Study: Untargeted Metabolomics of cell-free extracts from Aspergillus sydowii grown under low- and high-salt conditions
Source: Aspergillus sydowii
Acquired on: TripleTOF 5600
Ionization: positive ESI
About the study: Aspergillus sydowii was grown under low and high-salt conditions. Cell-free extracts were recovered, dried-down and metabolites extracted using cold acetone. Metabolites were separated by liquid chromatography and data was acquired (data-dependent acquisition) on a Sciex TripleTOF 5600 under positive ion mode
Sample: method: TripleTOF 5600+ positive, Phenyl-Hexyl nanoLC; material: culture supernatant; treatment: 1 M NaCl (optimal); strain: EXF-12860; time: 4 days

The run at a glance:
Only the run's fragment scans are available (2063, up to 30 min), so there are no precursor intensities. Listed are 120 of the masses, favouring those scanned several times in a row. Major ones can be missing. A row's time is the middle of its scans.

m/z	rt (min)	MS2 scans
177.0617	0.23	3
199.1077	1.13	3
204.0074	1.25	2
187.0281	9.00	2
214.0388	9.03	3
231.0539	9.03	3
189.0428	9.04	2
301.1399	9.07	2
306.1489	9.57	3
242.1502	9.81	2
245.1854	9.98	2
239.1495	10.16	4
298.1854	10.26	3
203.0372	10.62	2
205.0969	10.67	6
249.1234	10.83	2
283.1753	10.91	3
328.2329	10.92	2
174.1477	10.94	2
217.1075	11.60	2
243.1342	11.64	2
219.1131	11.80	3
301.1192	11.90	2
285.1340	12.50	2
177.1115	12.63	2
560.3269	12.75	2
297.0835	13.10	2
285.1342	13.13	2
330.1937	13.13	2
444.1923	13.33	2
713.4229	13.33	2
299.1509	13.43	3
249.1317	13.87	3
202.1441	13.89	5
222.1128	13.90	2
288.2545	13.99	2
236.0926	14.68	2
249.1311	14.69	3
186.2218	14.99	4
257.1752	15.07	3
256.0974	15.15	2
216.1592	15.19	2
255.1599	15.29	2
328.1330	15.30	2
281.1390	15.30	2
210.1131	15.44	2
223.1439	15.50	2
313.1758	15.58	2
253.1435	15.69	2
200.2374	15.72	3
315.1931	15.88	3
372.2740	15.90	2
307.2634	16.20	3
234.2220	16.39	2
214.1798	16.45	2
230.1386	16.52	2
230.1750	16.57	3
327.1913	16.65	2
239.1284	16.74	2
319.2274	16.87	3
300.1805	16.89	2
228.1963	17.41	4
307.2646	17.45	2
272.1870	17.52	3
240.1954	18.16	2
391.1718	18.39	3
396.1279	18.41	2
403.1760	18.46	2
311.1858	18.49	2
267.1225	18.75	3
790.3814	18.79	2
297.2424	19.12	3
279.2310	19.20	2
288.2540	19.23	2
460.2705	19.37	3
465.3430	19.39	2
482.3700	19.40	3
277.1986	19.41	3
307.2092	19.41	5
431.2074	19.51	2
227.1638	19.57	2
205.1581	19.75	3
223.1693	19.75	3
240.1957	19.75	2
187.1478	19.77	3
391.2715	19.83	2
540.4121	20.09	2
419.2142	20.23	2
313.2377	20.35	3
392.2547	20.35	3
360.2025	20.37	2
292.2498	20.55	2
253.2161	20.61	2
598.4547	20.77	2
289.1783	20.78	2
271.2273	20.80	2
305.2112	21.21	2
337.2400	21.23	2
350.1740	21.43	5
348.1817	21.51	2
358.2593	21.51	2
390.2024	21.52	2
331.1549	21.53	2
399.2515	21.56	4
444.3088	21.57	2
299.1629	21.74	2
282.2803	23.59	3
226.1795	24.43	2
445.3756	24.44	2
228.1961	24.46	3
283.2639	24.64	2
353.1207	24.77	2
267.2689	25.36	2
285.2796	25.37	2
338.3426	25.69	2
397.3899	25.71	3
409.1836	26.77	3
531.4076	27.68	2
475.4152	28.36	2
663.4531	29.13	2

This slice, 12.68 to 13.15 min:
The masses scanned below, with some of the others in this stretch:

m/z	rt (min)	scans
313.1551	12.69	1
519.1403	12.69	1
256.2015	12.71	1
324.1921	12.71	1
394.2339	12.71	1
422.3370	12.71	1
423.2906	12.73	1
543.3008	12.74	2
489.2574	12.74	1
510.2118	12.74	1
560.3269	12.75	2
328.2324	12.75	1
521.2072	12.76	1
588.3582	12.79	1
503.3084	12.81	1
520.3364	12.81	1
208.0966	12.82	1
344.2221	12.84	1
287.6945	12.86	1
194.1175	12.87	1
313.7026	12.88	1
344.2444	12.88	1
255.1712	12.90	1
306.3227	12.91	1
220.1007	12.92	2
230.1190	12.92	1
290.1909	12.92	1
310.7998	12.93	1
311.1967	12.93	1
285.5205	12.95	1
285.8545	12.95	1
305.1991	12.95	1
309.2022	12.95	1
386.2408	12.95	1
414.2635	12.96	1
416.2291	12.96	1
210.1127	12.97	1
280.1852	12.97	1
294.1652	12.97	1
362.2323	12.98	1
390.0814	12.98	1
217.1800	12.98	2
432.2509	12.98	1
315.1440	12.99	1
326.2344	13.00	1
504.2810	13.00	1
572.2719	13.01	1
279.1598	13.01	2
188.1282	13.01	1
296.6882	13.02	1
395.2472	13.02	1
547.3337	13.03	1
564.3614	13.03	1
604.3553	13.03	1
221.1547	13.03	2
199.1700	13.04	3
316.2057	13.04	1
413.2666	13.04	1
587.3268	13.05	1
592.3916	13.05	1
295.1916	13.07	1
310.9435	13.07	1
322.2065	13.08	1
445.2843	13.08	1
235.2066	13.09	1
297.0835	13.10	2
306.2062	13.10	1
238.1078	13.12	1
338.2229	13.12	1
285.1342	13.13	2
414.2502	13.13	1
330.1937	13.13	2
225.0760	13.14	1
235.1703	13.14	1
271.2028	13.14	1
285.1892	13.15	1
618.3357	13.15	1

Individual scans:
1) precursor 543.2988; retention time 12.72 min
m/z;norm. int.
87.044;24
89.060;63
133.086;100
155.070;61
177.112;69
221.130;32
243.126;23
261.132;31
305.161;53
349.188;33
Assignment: Likely formula C24H46O13 ([M+H]+, ion C24H47O13+).
Fragment ions:
  87.044: C4H7O2+
  89.060: C4H9O2+
  133.086: C6H13O3+
  155.070: C8H11O3+
  177.112: C8H17O4+
  261.132: C12H21O6+
  305.161: C14H25O7+
  349.188: C16H29O8+

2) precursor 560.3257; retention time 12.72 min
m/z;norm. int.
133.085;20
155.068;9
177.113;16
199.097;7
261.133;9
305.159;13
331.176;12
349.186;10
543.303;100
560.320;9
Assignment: Elutes with scan 1, and together they fit one molecule, C24H46O13, as [M+H]+ there and [M+NH4]+ here. So this ion is probably C24H50NO13+.
Fragment ions:
  133.085: C6H13O3+
  177.113: C8H17O4+
  199.097: C10H15O4+
  261.133: C12H21O6+
  305.159: C14H25O7+
  543.303: C24H47O13+ (NH3 lost)

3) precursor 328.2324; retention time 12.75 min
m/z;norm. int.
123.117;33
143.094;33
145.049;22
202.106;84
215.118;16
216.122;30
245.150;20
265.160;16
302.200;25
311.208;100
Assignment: Ion formula C14H34NO7+; adduct and structure open. This scan alone may not settle the call.

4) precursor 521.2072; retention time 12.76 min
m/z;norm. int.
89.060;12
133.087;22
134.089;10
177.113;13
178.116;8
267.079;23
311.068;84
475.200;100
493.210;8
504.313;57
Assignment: Losses from the precursor: CH2O2 to 475.200. Low-mass fragments fit 89.060 C4H9O2+.

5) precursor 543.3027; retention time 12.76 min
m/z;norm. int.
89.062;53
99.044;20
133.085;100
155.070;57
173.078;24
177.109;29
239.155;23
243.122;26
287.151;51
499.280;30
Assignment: Likely formula C24H46O13 ([M+H]+, ion C24H47O13+). This scan alone may not settle the call.
Fragment ions:
  99.044: C5H7O2+
  133.085: C6H13O3+
  155.070: C8H11O3+
  243.122: C12H19O5+
  287.151: C14H23O6+

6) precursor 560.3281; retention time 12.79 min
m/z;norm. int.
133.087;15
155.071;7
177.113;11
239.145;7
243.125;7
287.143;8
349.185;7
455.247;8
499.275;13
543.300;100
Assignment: Appears at about the same time as scan 1, and together they fit one molecule, C24H46O13, as [M+H]+ there and [M+NH4]+ here. The ion is then C24H50NO13+.
Fragment ions:
  133.087: C6H13O3+
  155.071: C8H11O3+
  177.113: C8H17O4+
  239.145: C17H19O+
  287.143: C21H19O+
  455.247: C20H39O11+
  499.275: C22H43O12+ (C2H7NO lost)
  543.300: C24H47O13+ (NH3 lost)

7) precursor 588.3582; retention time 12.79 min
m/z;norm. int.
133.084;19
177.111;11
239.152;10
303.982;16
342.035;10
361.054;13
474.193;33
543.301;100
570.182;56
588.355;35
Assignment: Best ion formula, uncertain: C26H54NO13+. The call may need more than this one scan.

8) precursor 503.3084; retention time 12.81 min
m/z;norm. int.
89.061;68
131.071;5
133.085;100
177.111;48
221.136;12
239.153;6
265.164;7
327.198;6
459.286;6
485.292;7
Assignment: Ion formula C22H47O12+; adduct and structure open. This scan alone may not settle the call.
Fragment ions:
  89.061: C4H9O2+
  131.071: C6H11O3+
  177.111: C8H17O4+
  265.164: C12H25O6+

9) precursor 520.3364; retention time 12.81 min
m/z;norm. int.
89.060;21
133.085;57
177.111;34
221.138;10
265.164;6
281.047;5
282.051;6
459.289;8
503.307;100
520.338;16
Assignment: [M+NH4]+ of C22H46O12, probably undecaethylene glycol, OCCOCCOCCOCCOCCOCCOCCOCCOCCOCCOCCO. Likely class: Organooxygen compounds.
Fragment ions:
  89.060: C4H9O2+
  133.085: C6H13O3+
  177.111: C8H17O4+
  221.138: C10H21O5+
  265.164: C12H25O6+
  503.307: C22H47O12+ (NH3 lost)
  520.338: C22H50NO12+ (precursor)
Possible structures for C22H46O12 [M+NH4]+ (probability):
  undecaethylene glycol, OCCOCCOCCOCCOCCOCCOCCOCCOCCOCCOCCO: 83%
  not listed: 17%

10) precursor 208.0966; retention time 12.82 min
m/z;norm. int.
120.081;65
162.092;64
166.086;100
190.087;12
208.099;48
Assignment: C11H13NO3, seen as [M+H]+. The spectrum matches N-acetylphenylalanine, CC(=O)NC(Cc1ccccc1)C(=O)O (MSI level 2). Class: Carboxylic acids and derivatives.
Fragment ions:
  120.081: C8H10N+ phenylalanine immonium
  162.092: C10H12NO+ (CH2O2 lost)
  166.086: C9H12NO2+ (C2H2O lost)
  190.087: C11H12NO2+ (H2O lost)
  208.099: C11H14NO3+ (precursor)

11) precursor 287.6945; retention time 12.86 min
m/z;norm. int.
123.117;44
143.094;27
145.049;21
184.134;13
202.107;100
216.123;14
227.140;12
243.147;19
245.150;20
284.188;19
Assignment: Unassigned.

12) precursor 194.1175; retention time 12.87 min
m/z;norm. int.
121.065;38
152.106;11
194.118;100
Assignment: Likely formula C11H15NO2 ([M+H]+, ion C11H16NO2+).
Fragment ions:
  121.065: C8H9O+ (C3H7NO lost)
  152.106: C9H14NO+ (C2H2O lost)
  194.118: C11H16NO2+ (precursor)
Possible structures for C11H15NO2 [M+H]+ (probability):
  N-[2-(4-hydroxyphenyl)ethyl]-N-methylacetamide, CC(=O)N(C)CCc1ccc(O)cc1: 36%
  not listed: 64%

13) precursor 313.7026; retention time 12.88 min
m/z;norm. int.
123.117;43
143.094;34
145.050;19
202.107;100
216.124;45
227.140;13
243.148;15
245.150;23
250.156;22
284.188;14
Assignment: No annotation.

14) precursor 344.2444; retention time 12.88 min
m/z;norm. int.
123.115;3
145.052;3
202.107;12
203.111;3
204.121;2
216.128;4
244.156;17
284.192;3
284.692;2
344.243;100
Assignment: Best ion formula, uncertain: C18H34NO5+. The call may need more than this one scan.
Fragment ions:
  202.107: C9H16NO4+
  244.156: C12H22NO4+
  344.243: C18H34NO5+ (precursor)
Possible structures for C18H33NO5 [M+H]+ (probability):
  CC(C)OC(=O)CCC(=O)OCCN1C(C)(C)CC(O)CC1(C)C (in silico): 5%
  COC(C)C(=O)CCC(=O)OCCN1C(C)(C)CC(O)CC1(C)C: 4%
  CCCOC(=O)CCC(=O)OCCN1C(C)(C)CC(O)CC1(C)C (in silico): 3%
  not listed: 88%

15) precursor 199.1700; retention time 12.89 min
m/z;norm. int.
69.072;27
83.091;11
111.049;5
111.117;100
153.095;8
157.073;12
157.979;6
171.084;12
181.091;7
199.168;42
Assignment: Likely formula C12H22O2 ([M+H]+, ion C12H23O2+). This scan alone may not settle the call.
Fragment ions:
  111.117: C8H15+ (C4H8O2 lost)
  199.168: C12H23O2+ (precursor)

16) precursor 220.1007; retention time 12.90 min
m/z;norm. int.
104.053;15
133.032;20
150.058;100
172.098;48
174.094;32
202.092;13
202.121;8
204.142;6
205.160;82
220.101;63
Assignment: Tentatively Met-C4:0, CCCC(=O)NC(CCSC)C(=O)O or a related isomer (C9H17NO3S, [M+H]+). Likely class: Carboxylic acids and derivatives.
Fragment ions:
  104.053: C4H10NS+
  133.032: C5H9O2S+ (C4H9NO lost)
  150.058: C5H12NO2S+ (C4H6O lost)
  172.098: C8H14NO3+ (CH4S lost)
  174.094: C8H16NOS+ (CH2O2 lost)
  220.101: C9H18NO3S+ (precursor)
Possible structures for C9H17NO3S [M+H]+ (probability):
  Met-C4:0, CCCC(=O)NC(CCSC)C(=O)O: 31%
  not listed: 69%

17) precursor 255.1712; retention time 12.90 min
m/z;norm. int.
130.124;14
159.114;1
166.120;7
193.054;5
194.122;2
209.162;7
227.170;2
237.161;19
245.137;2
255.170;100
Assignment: Losses from the precursor: H2O to 237.161. Low-mass fragments fit 130.124 C7H16NO+.

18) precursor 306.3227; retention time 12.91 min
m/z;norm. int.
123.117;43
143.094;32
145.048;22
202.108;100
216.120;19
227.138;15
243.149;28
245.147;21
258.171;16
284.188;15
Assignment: Unassigned.

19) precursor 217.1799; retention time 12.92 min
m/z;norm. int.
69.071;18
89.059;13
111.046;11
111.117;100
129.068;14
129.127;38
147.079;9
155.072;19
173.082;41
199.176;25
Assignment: Likely formula C12H24O3 ([M+H]+, ion C12H25O3+).
Fragment ions:
  69.071: C5H9+
  111.117: C8H15+
  129.127: C8H17O+ (C4H8O2 lost)
Possible structures for C12H24O3 [M+H]+ (probability):
  CC(C)C(=O)OCC(C)(C)C(O)C(C)C: 20%
  3-hydroxy-2,4,4-trimethylpentyl 2-methylpropanoate, CC(C)C(=O)OCC(C)C(O)C(C)(C)C: 3%
  Propanoic acid, 2-methyl-, 2-ethyl-3-hydroxyhexyl ester, CCCC(O)C(CC)COC(=O)C(C)C: 3%
  not listed: 74%

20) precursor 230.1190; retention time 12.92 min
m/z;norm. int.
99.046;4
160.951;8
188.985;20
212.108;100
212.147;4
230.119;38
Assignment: Losses from the precursor: H2O to 212.108. Ranked ion formulas (unconfirmed): C14H16NO2+, score 0.85. Top candidate: [M+H]+ of C14H15NO2.

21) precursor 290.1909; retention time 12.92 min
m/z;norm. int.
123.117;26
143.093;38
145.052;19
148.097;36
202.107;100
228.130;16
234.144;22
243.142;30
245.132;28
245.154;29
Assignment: Losses from the precursor: C2H7N to 245.132.

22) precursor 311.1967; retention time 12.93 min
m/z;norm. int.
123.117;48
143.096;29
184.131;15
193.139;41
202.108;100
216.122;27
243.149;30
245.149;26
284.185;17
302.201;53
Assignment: Losses from the precursor: HCN to 284.185. Low-mass fragments fit 123.117 C9H15+.

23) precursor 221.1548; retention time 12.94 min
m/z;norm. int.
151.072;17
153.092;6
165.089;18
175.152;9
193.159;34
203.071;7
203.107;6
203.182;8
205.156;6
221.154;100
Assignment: Ion formula C14H21O2+; adduct and structure open. This scan alone may not settle the call.

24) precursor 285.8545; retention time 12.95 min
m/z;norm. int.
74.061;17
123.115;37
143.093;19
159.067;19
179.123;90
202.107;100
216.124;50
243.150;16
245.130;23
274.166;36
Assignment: Low-mass fragments fit 74.061 C3H8NO+.

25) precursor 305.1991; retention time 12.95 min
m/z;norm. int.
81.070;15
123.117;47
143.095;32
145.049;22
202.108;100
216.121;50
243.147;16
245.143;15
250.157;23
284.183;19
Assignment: Low-mass fragments fit 81.070 C6H9+.

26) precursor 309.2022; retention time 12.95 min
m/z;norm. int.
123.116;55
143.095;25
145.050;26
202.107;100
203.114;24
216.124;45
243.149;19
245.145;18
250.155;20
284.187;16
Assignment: Unassigned.

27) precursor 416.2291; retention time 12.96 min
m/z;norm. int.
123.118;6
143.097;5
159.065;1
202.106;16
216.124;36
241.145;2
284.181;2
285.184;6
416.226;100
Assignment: Likely formula C20H33NO8 ([M+H]+, ion C20H34NO8+).
Fragment ions:
  123.118: C9H15+
  216.124: C10H18NO4+
  241.145: C13H21O4+
  285.184: C19H25O2+
  416.226: C20H34NO8+ (precursor)
Possible structures for C20H33NO8 [M+H]+ (probability):
  COC(=O)CCC(=O)OCCN1C(C)(C)CC(OC(=O)CCC(=O)O)CC1(C)C (in silico): 17%
  not listed: 83%

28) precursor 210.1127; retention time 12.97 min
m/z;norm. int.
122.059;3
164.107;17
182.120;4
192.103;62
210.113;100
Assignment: Likely formula C11H15NO3 ([M+H]+, ion C11H16NO3+).
Fragment ions:
  122.059: C7H8NO+ (C4H8O2 lost)
  164.107: C10H14NO+ (CH2O2 lost)
  192.103: C11H14NO2+ (H2O lost)
  210.113: C11H16NO3+ (precursor)

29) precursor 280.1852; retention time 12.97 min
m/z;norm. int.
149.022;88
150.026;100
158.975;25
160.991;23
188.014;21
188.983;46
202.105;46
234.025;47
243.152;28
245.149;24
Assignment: Losses from the precursor: H2O + NH3 to 245.149.

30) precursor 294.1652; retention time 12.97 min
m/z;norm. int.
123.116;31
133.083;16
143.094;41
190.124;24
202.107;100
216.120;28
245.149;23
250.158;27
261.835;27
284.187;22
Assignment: Losses from the precursor: C6H6 to 216.120.

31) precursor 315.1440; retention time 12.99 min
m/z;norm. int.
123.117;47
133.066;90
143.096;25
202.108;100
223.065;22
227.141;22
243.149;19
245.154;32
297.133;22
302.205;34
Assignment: Losses from the precursor: H2O to 297.133. Low-mass fragments fit 123.117 C9H15+. Ranked ion formulas (unconfirmed): C16H19N4O3+, score 0.21.

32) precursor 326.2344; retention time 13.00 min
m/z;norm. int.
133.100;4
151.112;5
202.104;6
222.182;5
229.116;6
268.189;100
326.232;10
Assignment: Ranked ion formulas (unconfirmed): C18H32NO4+, score 0.43.

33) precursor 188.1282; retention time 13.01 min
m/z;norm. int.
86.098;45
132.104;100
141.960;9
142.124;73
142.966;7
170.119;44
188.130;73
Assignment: Ion formula C9H18NO3+; adduct and structure open. This scan alone may not settle the call.

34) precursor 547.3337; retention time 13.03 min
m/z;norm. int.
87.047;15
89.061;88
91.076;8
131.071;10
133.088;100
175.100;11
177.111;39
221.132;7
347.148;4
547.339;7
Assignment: Ion formula C24H51O13+; adduct and structure open. This ion alone may not settle the call.

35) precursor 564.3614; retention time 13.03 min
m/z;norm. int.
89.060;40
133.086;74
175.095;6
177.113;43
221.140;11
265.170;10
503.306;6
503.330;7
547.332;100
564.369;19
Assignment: C24H50O13, [M+NH4]+: dodecaethylene glycol or an isomer (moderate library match). OCCOCCOCCOCCOCCOCCOCCOCCOCCOCCOCCOCCO. Class: Organic oxygen compounds / Organooxygen compounds.
Fragment ions:
  89.060: C4H9O2+
  133.086: C6H13O3+
  175.095: C8H15O4+
  177.113: C8H17O4+
  221.140: C10H21O5+
  503.306: C22H47O12+ (C2H7NO lost)
  547.332: C24H51O13+ (NH3 lost)

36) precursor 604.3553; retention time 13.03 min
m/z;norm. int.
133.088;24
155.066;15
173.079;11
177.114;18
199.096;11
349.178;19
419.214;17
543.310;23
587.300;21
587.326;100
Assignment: Ion formula C26H54NO14+; adduct and structure open. This scan alone may not settle the call.
Fragment ions:
  177.114: C8H17O4+
  199.096: C10H15O4+
  419.214: C16H35O12+
  587.326: C26H51O14+ (NH3 lost)

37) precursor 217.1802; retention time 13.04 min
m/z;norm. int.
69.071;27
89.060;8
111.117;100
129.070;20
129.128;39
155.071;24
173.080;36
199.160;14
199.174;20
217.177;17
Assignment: Likely formula C12H24O3 ([M+H]+, ion C12H25O3+).
Fragment ions:
  69.071: C5H9+
  111.117: C8H15+
  129.128: C8H17O+ (C4H8O2 lost)
Possible structures for C12H24O3 [M+H]+ (probability):
  CC(C)C(=O)OCC(C)(C)C(O)C(C)C: 20%
  3-hydroxy-2,4,4-trimethylpentyl 2-methylpropanoate, CC(C)C(=O)OCC(C)C(O)C(C)(C)C: 3%
  Propanoic acid, 2-methyl-, 2-ethyl-3-hydroxyhexyl ester, CCCC(O)C(CC)COC(=O)C(C)C: 3%
  not listed: 74%

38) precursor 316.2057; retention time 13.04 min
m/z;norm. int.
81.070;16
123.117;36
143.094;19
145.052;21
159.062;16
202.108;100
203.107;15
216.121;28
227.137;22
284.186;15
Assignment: Low-mass fragments fit 123.117 C9H15+, 81.070 C6H9+.

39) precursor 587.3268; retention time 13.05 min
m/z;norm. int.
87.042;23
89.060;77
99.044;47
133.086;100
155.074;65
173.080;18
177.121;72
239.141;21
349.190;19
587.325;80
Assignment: Best ion formula, uncertain: C26H51O14+. This scan alone may not settle the call.
Fragment ions:
  89.060: C4H9O2+
  99.044: C5H7O2+
  133.086: C6H13O3+
  173.080: C8H13O4+
  587.325: C26H51O14+ (precursor)

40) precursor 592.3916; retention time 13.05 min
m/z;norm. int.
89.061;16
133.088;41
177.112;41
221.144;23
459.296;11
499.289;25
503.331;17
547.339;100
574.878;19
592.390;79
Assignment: Best ion formula, uncertain: C26H58NO13+. This scan alone may not settle the call.

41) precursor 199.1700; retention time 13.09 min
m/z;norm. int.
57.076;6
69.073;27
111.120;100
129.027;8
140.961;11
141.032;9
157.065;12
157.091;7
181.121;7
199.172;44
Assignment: Ion formula C12H23O2+; adduct and structure open. This scan alone may not settle the call. Some main peaks are unassigned, so the spectrum may be mixed.

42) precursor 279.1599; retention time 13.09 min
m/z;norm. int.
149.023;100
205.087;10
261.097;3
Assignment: Tentatively Dibutyl phthalate, CCCCOC(=O)c1ccccc1C(=O)OCCCC or a related isomer (C16H22O4, [M+H]+). Likely class: Benzene and substituted derivatives.
Fragment ions:
  149.023: C8H5O3+
  205.087: C12H13O3+ (C4H10O lost)

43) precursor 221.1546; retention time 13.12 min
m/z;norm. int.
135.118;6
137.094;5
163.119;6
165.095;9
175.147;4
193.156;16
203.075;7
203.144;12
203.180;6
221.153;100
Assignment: Ion formula C14H21O2+; adduct and structure open. This scan alone may not settle the call.

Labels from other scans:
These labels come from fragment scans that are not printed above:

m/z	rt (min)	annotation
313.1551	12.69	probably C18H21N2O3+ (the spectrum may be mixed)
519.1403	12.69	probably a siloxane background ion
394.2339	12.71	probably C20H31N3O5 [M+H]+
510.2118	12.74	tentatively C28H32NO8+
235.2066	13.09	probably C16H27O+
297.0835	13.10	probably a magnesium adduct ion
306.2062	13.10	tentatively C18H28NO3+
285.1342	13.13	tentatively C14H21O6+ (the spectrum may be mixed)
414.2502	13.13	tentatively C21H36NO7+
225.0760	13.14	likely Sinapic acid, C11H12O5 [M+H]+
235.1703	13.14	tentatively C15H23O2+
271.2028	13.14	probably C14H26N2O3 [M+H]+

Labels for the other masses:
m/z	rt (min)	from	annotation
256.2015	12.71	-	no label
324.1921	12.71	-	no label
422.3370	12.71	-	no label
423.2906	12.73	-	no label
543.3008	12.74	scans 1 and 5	probably C24H46O13 [M+H]+, in a PEG-type series, so probably a contaminant
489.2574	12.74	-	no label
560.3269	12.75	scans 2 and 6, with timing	probably [M+NH4]+ of the molecule that gives 543.3008 (C24H46O13), in a PEG-type series, so probably a contaminant
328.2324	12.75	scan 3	probably C14H34NO7+
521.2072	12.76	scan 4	no label
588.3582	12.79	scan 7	tentatively C26H54NO13+
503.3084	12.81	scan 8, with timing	probably [M+H]+ of the molecule that gives 520.3364 (likely undecaethylene glycol), usually a lab contaminant
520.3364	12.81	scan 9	likely undecaethylene glycol, C22H46O12 [M+NH4]+, usually a lab contaminant
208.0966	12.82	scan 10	putatively N-acetylphenylalanine, C11H13NO3 [M+H]+
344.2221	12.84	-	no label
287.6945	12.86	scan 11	no label
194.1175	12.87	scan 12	probably C11H15NO2 [M+H]+
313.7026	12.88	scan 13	no label
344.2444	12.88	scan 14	tentatively C18H34NO5+
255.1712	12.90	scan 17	no label
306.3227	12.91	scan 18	no label
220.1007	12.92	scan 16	tentatively Met-C4:0 or an isomer, C9H17NO3S [M+H]+
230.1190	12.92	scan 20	no label
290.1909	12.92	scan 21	no label
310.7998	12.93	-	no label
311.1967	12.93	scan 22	no label
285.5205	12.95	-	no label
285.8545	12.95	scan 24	no label
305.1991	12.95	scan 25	no label
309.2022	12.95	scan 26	no label
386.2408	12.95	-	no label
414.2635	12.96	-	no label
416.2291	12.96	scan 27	probably C20H33NO8 [M+H]+
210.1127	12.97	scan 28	probably C11H15NO3 [M+H]+
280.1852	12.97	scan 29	no label
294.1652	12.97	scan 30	no label
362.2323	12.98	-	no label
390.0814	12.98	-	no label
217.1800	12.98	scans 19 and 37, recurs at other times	probably C12H24O3 [M+H]+ (perhaps background, or a peak's tail)
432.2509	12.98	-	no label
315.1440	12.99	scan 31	no label
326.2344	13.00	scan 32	no label
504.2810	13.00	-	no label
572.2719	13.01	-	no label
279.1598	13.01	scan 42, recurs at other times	tentatively Dibutyl phthalate or an isomer, C16H22O4 [M+H]+, usually a lab contaminant (perhaps background, or a peak's tail)
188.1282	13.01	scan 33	probably C9H18NO3+
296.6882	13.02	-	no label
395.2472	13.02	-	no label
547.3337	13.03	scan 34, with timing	probably [M+H]+ of the molecule that gives 564.3614 (tentatively dodecaethylene glycol or an isomer), usually a lab contaminant
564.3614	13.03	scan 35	tentatively dodecaethylene glycol or an isomer, C24H50O13 [M+NH4]+, usually a lab contaminant
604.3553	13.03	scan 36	probably C26H54NO14+
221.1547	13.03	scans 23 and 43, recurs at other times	probably C14H21O2+ (perhaps background, or a peak's tail)
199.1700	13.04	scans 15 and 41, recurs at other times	probably C12H22O2 [M+H]+ (perhaps background, or a peak's tail)
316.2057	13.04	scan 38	no label
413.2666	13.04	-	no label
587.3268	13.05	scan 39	tentatively C26H51O14+, in a PEG-type series, so probably a contaminant
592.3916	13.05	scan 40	tentatively C26H58NO13+
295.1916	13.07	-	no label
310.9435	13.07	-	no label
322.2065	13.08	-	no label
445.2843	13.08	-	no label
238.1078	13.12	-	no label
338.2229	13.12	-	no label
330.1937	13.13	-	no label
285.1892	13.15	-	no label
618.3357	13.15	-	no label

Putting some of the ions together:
- At 12.74 min, 2 masses probably come from one molecule, C24H46O13, in a PEG-type series, so probably a contaminant: 543.3008 [M+H]+ and 560.3269 [M+NH4]+.
- At 12.81 min, 2 masses probably come from one molecule, likely undecaethylene glycol (C22H46O12), usually a lab contaminant: 520.3364 [M+NH4]+ and 503.3084 [M+H]+.
- At 13.03 min, 2 masses probably come from one molecule, tentatively dodecaethylene glycol or an isomer (C24H50O13), usually a lab contaminant: 564.3614 [M+NH4]+ and 547.3337 [M+H]+.